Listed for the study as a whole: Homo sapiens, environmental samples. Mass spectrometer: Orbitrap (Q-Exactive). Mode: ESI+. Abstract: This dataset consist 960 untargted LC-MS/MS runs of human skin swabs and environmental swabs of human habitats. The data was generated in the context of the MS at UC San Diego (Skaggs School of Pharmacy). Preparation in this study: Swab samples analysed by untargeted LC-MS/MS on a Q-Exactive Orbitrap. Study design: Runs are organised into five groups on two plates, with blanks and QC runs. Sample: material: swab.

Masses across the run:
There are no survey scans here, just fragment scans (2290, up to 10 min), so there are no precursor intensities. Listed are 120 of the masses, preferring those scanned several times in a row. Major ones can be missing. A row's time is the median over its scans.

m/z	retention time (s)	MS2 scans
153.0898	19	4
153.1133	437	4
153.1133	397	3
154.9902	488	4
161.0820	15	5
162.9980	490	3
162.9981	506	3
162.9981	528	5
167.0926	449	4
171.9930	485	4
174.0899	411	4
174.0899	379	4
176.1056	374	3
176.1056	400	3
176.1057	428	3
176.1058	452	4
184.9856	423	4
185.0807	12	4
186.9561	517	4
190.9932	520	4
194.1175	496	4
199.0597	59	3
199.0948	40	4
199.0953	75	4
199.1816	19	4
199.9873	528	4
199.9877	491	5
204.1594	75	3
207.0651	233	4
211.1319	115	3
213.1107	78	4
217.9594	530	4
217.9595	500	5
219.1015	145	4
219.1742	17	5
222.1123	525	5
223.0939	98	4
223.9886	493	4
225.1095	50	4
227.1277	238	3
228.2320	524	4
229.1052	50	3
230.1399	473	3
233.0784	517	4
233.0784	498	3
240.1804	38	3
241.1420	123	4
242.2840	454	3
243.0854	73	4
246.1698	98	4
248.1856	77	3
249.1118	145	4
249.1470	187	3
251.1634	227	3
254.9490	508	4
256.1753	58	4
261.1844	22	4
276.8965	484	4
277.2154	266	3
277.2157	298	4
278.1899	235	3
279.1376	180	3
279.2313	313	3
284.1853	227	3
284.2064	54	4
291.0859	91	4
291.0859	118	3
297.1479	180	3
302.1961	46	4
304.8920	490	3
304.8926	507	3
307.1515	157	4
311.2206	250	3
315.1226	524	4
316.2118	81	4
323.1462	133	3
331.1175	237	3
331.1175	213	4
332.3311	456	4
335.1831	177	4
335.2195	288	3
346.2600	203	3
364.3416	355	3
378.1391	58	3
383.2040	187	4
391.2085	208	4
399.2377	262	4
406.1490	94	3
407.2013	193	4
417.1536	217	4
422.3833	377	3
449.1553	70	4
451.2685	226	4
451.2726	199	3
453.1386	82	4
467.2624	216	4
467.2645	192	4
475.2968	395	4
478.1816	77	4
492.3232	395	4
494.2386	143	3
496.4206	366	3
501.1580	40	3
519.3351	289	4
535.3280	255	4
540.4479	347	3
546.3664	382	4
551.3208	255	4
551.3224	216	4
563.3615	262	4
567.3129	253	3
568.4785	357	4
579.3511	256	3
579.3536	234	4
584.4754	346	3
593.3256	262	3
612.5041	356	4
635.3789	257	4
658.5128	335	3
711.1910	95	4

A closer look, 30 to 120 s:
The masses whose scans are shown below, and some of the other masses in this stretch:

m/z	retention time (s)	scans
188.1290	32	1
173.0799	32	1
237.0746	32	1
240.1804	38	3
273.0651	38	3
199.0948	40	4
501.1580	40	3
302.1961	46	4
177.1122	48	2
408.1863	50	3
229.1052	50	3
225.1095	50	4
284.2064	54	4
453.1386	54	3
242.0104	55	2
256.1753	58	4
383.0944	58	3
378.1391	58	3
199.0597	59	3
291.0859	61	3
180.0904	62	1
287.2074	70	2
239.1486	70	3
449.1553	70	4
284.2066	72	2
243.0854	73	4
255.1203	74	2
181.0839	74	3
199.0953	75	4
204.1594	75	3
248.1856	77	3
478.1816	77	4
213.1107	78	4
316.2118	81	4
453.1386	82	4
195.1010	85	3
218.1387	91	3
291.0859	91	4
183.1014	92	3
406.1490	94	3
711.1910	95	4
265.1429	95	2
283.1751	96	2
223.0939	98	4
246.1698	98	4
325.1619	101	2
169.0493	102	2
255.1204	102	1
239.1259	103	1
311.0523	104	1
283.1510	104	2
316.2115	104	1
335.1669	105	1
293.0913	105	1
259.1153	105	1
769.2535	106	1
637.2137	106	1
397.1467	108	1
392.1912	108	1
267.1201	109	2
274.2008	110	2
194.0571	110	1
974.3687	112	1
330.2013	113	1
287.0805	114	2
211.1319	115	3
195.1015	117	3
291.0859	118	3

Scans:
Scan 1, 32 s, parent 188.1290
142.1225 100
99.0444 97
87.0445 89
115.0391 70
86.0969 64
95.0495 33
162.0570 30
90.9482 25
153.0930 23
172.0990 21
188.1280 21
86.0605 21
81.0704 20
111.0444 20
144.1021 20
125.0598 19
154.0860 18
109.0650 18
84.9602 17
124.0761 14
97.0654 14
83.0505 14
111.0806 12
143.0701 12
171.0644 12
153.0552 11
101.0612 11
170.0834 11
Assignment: Ion C9H18NO3+, likely [M+H]+ of C9H17NO3; structure open. Estimated probability 0.82.
Annotated peaks: 188.1280 C9H18NO3+ (precursor) | 154.0860 C8H12NO2+ | 144.1021 C7H14NO2+ (C2H4O lost) | 143.0701 C7H11O3+ (C2H7N lost) | 142.1225 C8H16NO+ (CH2O2 lost) | 125.0598 C7H9O2+ | 124.0761 C7H10NO+ | 115.0391 C5H7O3+ (C4H11N lost) | 111.0806 C7H11O+ (C2H7NO2 lost) | 111.0444 C6H7O2+ | 109.0650 C7H9O+ | 99.0444 C5H7O2+ (C4H11NO lost) | 97.0654 C6H9O+ (C3H9NO2 lost) | 95.0495 C6H7O+ | 87.0445 C4H7O2+ | 86.0969 C5H12N+ | 86.0605 C4H8NO+ | 81.0704 C6H9+

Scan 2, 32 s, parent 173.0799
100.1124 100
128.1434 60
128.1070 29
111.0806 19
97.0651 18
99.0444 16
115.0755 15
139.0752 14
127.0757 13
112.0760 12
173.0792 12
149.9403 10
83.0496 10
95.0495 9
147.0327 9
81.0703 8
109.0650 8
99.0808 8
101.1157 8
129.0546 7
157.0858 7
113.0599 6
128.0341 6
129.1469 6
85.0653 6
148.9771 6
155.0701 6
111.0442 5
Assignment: The ion is C8H13O4+. Much of the strong signal is not assigned to this ion.

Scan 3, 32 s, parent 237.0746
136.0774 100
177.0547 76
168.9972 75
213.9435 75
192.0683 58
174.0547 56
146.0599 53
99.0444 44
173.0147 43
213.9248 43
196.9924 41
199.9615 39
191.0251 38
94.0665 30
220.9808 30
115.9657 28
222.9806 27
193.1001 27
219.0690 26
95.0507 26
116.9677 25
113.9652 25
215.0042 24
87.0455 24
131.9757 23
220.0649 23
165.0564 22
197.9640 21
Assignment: Losses from the precursor: C2H4O2 to 177.0547. Low-mass fragments fit 99.0444 C5H7O2+.

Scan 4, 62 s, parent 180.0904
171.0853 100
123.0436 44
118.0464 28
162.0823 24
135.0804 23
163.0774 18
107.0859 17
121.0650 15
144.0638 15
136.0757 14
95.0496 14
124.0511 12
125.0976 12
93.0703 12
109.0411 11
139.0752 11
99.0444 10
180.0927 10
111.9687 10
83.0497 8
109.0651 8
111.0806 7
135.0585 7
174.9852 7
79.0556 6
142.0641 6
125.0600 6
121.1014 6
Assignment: Low-mass fragments fit 136.0757 C8H10NO+, 125.0600 C7H9O2+, 121.0650 C8H9O+, 111.0806 C7H11O+, 109.0651 C7H9O+, 107.0859 C8H11+.

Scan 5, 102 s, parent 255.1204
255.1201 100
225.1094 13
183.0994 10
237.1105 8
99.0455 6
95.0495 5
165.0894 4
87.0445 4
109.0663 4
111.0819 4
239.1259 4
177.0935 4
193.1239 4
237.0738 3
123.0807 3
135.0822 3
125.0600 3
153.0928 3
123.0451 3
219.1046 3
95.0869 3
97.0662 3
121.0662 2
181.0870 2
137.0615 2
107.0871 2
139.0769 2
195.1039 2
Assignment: Best ion formula, uncertain: C11H20NaO5+. Another ion of the same compound would help confirm this.

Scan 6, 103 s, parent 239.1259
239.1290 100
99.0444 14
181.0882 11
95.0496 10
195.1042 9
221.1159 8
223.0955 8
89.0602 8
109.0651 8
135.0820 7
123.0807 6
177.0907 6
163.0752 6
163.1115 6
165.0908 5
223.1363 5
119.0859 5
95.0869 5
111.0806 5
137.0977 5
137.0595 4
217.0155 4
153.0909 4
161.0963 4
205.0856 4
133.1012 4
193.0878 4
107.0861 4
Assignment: Losses from the precursor: H2O to 221.1159. Low-mass fragments fit 163.1115 C11H15O+, 133.1012 C10H13+, 111.0806 C7H11O+, 99.0444 C5H7O2+, 89.0602 C4H9O2+. Commonly read as 89.0602 (polyethylene glycol unit), though other structures fit.

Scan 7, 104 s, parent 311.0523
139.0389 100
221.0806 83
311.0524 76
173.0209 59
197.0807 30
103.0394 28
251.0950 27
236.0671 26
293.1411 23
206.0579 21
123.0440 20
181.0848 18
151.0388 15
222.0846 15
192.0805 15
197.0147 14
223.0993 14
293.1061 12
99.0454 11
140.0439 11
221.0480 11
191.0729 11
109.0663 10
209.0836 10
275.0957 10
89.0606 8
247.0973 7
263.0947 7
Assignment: The ion is C15H12NaO6+. Another ion of the same compound would help confirm this.

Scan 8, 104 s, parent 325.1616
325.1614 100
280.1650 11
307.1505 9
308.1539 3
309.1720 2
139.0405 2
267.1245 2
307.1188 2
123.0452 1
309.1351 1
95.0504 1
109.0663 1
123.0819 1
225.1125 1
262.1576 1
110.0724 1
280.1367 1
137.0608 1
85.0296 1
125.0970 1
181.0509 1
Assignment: Ion C15H26NaO6+, likely [M+Na]+ of C15H26O6; structure open. Estimated probability 0.78.
Annotated peaks: 325.1614 C15H26NaO6+ (precursor) | 307.1505 C15H24NaO5+ (H2O lost) | 225.1125 C12H17O4+

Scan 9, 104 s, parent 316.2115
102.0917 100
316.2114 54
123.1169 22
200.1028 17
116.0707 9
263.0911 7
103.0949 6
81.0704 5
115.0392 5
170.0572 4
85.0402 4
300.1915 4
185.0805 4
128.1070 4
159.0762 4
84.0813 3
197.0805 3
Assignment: Ion C16H30NO5+, likely [M+H]+ of C16H29NO5; structure open. Estimated probability 0.85.
Chance of each structure for C16H29NO5 [M+H]+: COC(=O)CCC(=O)OCCN1C(C)(C)CC(O)CC1(C)C 13% | something else 87%
Annotated peaks: 316.2114 C16H30NO5+ (precursor) | 123.1169 C9H15+ | 116.0707 C5H10NO2+ | 115.0392 C5H7O3+ | 102.0917 C5H12NO+ | 81.0704 C6H9+

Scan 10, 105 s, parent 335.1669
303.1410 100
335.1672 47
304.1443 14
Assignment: Losses from the precursor: CH4O to 303.1410. Ranked ion formulas (unconfirmed): C13H28NaO8+, score 0.35; C19H27O3S+, score 0.27.

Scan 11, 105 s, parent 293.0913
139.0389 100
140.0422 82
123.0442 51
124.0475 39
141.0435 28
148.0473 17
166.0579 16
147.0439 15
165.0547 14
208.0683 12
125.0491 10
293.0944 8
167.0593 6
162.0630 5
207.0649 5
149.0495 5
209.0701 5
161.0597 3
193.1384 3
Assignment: Low-mass fragments fit 139.0389 C7H7O3+, 123.0442 C7H7O2+. Ranked ion formulas (unconfirmed): C9H17N4O5S+, score 0.13.

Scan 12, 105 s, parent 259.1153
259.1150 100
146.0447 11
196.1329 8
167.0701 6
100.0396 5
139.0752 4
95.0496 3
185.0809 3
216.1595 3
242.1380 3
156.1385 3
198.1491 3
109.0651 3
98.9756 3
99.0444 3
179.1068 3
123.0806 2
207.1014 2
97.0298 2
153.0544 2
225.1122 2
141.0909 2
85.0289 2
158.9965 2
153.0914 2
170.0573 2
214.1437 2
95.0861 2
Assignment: Low-mass fragments fit 109.0651 C7H9O+, 100.0396 C4H6NO2+, 95.0861 C7H11+, 95.0496 C6H7O+.

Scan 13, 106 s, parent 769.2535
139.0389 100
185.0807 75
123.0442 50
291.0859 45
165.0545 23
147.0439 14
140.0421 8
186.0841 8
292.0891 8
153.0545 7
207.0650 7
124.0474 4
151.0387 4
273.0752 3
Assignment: Best ion formula, uncertain: C35H45O19+. Estimated probability 0.67.
Annotated peaks: 291.0859 C15H15O6+ | 207.0650 C11H11O4+ | 185.0807 C9H13O4+ | 165.0545 C9H9O3+ | 153.0545 C8H9O3+ | 147.0439 C9H7O2+ | 139.0389 C7H7O3+ | 123.0442 C7H7O2+

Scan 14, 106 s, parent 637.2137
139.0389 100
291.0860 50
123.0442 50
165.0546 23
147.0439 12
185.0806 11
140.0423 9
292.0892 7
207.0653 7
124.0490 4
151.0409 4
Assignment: Low-mass fragments fit 139.0389 C7H7O3+, 123.0442 C7H7O2+.

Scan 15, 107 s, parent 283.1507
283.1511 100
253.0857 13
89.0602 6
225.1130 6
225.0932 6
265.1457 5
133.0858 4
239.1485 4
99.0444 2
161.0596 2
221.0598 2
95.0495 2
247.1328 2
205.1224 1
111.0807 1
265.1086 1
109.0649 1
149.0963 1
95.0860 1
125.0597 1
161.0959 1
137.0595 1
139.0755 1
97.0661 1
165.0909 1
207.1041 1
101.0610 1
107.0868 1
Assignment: Best ion formula, uncertain: C13H24NaO5+.

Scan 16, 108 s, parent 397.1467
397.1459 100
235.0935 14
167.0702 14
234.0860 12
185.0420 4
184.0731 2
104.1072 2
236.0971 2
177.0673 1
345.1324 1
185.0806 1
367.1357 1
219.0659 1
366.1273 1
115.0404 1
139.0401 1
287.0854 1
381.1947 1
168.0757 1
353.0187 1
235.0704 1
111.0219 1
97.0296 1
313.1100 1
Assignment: Ion C17H26NaO9+, likely [M+Na]+ of C17H26O9; structure open. Estimated probability 0.77.
Chance of each structure for C17H26O9 [M+Na]+: Dihydrosyringin, COc1cc(CCCO)cc(OC)c1OC1OC(CO)C(O)C(O)C1O 25% | something else 75%
Annotated peaks: 397.1459 C17H26NaO9+ (precursor) | 367.1357 C16H24NaO8+ (CH2O lost) | 235.0935 C11H16NaO4+ | 234.0860 C11H15NaO4+• | 185.0806 C9H13O4+ | 185.0420 C6H10NaO5+ | 167.0702 C9H11O3+

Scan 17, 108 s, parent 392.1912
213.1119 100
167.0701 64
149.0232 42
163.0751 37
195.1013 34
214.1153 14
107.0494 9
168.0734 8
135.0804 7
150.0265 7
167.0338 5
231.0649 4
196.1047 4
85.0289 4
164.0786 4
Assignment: Comes out with scan 16, and the two masses fit one molecule, C17H26O9, as [M+Na]+ there and [M+NH4]+ here. Tentatively Dihydrosyringin, COc1cc(CCCO)cc(OC)c1OC1OC(CO)C(O)C(O)C1O or a related isomer (C17H26O9, [M+NH4]+). Estimated probability 0.62. Class: Organooxygen compounds.
Annotated peaks: 213.1119 C11H17O4+ | 195.1013 C11H15O3+ | 167.0701 C9H11O3+ | 167.0338 C8H7O4+ | 163.0751 C10H11O2+ | 149.0232 C8H5O3+ | 107.0494 C7H7O+ | 85.0289 C4H5O2+

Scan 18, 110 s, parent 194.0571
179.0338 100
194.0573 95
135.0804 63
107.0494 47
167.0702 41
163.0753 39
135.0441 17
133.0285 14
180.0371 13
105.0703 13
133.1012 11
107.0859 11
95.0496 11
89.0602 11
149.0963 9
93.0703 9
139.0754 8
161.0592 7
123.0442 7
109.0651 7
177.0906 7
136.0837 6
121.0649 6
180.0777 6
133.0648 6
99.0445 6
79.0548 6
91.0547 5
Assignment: Low-mass fragments fit 123.0442 C7H7O2+, 121.0649 C8H9O+, 99.0445 C5H7O2+, 95.0496 C6H7O+, 91.0547 C7H7+, 89.0602 C4H9O2+, 79.0548 C6H7+.

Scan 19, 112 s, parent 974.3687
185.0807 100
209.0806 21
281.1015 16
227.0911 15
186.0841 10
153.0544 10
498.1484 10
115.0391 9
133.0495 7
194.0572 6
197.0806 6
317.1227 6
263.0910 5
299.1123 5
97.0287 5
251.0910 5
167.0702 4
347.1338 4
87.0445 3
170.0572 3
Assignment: Best ion formula, uncertain: C40H64NO26+. Estimated probability 0.67.
Annotated peaks: 498.1484 C36H20NO2+ | 317.1227 C14H21O8+ | 299.1123 C14H19O7+ | 281.1015 C14H17O6+ | 263.0910 C14H15O5+ | 251.0910 C13H15O5+ | 227.0911 C11H15O5+ | 209.0806 C11H13O4+ | 197.0806 C10H13O4+ | 185.0807 C9H13O4+ | 153.0544 C8H9O3+ | 133.0495 C5H9O4+ | 115.0391 C5H7O3+ | 97.0287 C5H5O2+

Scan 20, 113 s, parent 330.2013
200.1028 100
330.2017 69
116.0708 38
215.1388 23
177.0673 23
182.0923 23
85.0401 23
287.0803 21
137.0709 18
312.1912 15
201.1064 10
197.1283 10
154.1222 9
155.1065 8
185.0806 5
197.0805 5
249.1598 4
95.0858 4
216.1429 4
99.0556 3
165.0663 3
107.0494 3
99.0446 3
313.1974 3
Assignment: Best ion formula, uncertain: C15H28N3O5+. This scan alone may not settle the call. Estimated probability 0.71.
Annotated peaks: 330.2017 C15H28N3O5+ (precursor) | 312.1912 C15H26N3O4+ (H2O lost) | 249.1598 C14H21N2O2+ | 215.1388 C10H19N2O3+ | 200.1028 C8H14N3O3+ | 197.1283 C10H17N2O2+ | 197.0805 C10H13O4+ | 185.0806 C9H13O4+ | 182.0923 C8H12N3O2+ | 155.1065 C9H15O2+ | 154.1222 C9H16NO+ | 137.0709 C7H9N2O+ | 116.0708 C5H10NO2+ | 95.0858 C7H11+ | 85.0401 C3H5N2O+

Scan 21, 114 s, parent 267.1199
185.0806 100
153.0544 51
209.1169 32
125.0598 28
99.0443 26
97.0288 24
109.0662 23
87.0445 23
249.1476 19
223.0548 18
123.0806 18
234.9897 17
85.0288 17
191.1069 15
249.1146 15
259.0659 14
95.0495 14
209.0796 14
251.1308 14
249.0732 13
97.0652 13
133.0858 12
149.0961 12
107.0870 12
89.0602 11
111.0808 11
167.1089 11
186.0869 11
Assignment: Low-mass fragments fit 133.0858 C6H13O3+, 125.0598 C7H9O2+, 111.0808 C7H11O+, 99.0443 C5H7O2+, 97.0652 C6H9O+, 97.0288 C5H5O2+, 95.0495 C6H7O+, 89.0602 C4H9O2+, 87.0445 C4H7O2+, 85.0288 C4H5O2+.

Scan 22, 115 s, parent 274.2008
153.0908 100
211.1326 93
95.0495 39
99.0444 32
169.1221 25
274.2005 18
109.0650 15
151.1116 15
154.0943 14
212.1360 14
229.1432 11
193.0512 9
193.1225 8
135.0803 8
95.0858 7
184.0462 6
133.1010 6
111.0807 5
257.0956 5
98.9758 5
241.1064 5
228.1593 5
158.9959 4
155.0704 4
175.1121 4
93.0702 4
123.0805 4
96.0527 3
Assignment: Ion C14H28NO4+, likely [M+NH4]+ of C14H24O4; structure open. Estimated probability 0.84.
Annotated peaks: 274.2005 C14H28NO4+ (precursor) | 229.1432 C12H21O4+ (C2H7N lost) | 228.1593 C12H22NO3+ (C2H6O lost) | 211.1326 C12H19O3+ | 193.1225 C12H17O2+ | 175.1121 C12H15O+ | 169.1221 C10H17O2+ | 133.1010 C10H13+ | 111.0807 C7H11O+ | 109.0650 C7H9O+ | 99.0444 C5H7O2+ | 95.0858 C7H11+ | 95.0495 C6H7O+

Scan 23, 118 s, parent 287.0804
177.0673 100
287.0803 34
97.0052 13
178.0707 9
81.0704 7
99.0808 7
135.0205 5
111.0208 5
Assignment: Likely CCC1(COP(C)(=O)OC)COP(C)(=O)OC1 (C9H20O6P2, [M+H]+). Estimated probability 0.78. Class: Organooxygen compounds.
Chance of each structure for C9H20O6P2 [M+H]+: CCC1(COP(C)(=O)OC)COP(C)(=O)OC1 78% | something else 22%
Annotated peaks: 287.0803 C9H21O6P2+ (precursor) | 177.0673 C7H14O3P+ from *CC1(CC)COP(C)(=O)OC1 | 135.0205 C4H8O3P+ | 111.0208 C2H8O3P+ | 99.0808 C6H11O+ | 97.0052 CH6O3P+ | 81.0704 C6H9+

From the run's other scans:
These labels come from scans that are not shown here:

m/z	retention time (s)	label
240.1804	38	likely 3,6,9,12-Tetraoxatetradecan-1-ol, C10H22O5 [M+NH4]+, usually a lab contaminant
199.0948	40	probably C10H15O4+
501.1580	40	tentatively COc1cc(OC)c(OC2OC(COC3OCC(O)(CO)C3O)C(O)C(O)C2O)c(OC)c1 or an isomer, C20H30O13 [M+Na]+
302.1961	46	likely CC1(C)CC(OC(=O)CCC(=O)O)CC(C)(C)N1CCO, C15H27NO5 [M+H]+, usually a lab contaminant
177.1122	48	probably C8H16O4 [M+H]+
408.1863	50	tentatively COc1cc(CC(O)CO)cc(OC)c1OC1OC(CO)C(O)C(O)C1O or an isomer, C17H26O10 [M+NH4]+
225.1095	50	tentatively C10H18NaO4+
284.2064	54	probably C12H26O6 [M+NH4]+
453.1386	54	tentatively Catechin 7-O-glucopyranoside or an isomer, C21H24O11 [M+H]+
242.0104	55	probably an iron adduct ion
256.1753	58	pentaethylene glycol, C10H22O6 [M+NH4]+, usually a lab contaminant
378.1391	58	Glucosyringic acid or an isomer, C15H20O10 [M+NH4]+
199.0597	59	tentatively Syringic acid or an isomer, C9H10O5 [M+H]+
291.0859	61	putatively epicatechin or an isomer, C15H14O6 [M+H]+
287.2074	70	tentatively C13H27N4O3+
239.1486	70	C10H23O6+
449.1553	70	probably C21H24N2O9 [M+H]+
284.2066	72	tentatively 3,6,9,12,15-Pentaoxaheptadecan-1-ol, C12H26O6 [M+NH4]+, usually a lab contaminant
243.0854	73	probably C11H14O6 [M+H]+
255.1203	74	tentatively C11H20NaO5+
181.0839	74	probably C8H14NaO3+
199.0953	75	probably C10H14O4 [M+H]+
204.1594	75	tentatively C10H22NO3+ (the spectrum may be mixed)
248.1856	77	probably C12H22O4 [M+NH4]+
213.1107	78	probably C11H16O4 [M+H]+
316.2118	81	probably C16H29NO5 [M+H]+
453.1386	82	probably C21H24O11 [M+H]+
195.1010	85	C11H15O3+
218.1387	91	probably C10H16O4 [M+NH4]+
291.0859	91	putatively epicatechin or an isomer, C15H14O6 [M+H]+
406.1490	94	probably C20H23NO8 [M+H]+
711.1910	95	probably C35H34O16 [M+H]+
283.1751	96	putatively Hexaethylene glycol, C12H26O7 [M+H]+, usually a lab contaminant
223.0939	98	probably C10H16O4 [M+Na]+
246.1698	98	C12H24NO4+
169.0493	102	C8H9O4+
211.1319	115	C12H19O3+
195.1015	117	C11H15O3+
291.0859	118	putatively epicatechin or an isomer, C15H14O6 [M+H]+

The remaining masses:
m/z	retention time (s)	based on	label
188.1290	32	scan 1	probably C9H17NO3 [M+H]+
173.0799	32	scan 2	probably C8H13O4+ (the spectrum may be mixed)
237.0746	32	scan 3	unassigned
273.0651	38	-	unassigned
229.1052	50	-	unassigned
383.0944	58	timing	probably [M+Na]+ of the molecule that gives 378.1391 (Glucosyringic acid or an isomer)
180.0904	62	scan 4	unassigned
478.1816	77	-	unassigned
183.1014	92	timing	probably [M+H-H2O]+ of the molecule that gives 218.1387 (C10H16O4)
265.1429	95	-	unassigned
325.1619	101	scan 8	probably C15H26O6 [M+Na]+
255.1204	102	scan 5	tentatively C11H20NaO5+
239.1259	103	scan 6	unassigned
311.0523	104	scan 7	probably C15H12NaO6+
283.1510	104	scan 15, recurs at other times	tentatively C13H24NaO5+ (perhaps background, or a peak's tail)
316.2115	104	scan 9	probably C16H29NO5 [M+H]+
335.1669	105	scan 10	unassigned
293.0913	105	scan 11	unassigned
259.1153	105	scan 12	unassigned
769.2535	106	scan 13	tentatively C35H45O19+
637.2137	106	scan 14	unassigned
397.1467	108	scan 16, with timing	probably [M+Na]+ of the molecule that gives 392.1912 (tentatively Dihydrosyringin or an isomer)
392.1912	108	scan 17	tentatively Dihydrosyringin or an isomer, C17H26O9 [M+NH4]+
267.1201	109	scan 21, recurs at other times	unassigned (perhaps background, or a peak's tail)
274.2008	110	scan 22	probably C14H24O4 [M+NH4]+
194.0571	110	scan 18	unassigned
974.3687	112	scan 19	tentatively C40H64NO26+
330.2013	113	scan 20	tentatively C15H28N3O5+
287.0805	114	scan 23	likely CCC1(COP(C)(=O)OC)COP(C)(=O)OC1, C9H20O6P2 [M+H]+, usually a lab contaminant

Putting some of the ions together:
- At 58 s, 2 masses probably come from one molecule, Glucosyringic acid or an isomer (C15H20O10): 378.1391 [M+NH4]+ and 383.0944 [M+Na]+.
- At 91 s, 2 masses probably come from one molecule, C10H16O4: 218.1387 [M+NH4]+ and 183.1014 [M+H-H2O]+.
- At 108 s, 2 masses probably come from one molecule, tentatively Dihydrosyringin or an isomer (C17H26O9): 392.1912 [M+NH4]+ and 397.1467 [M+Na]+.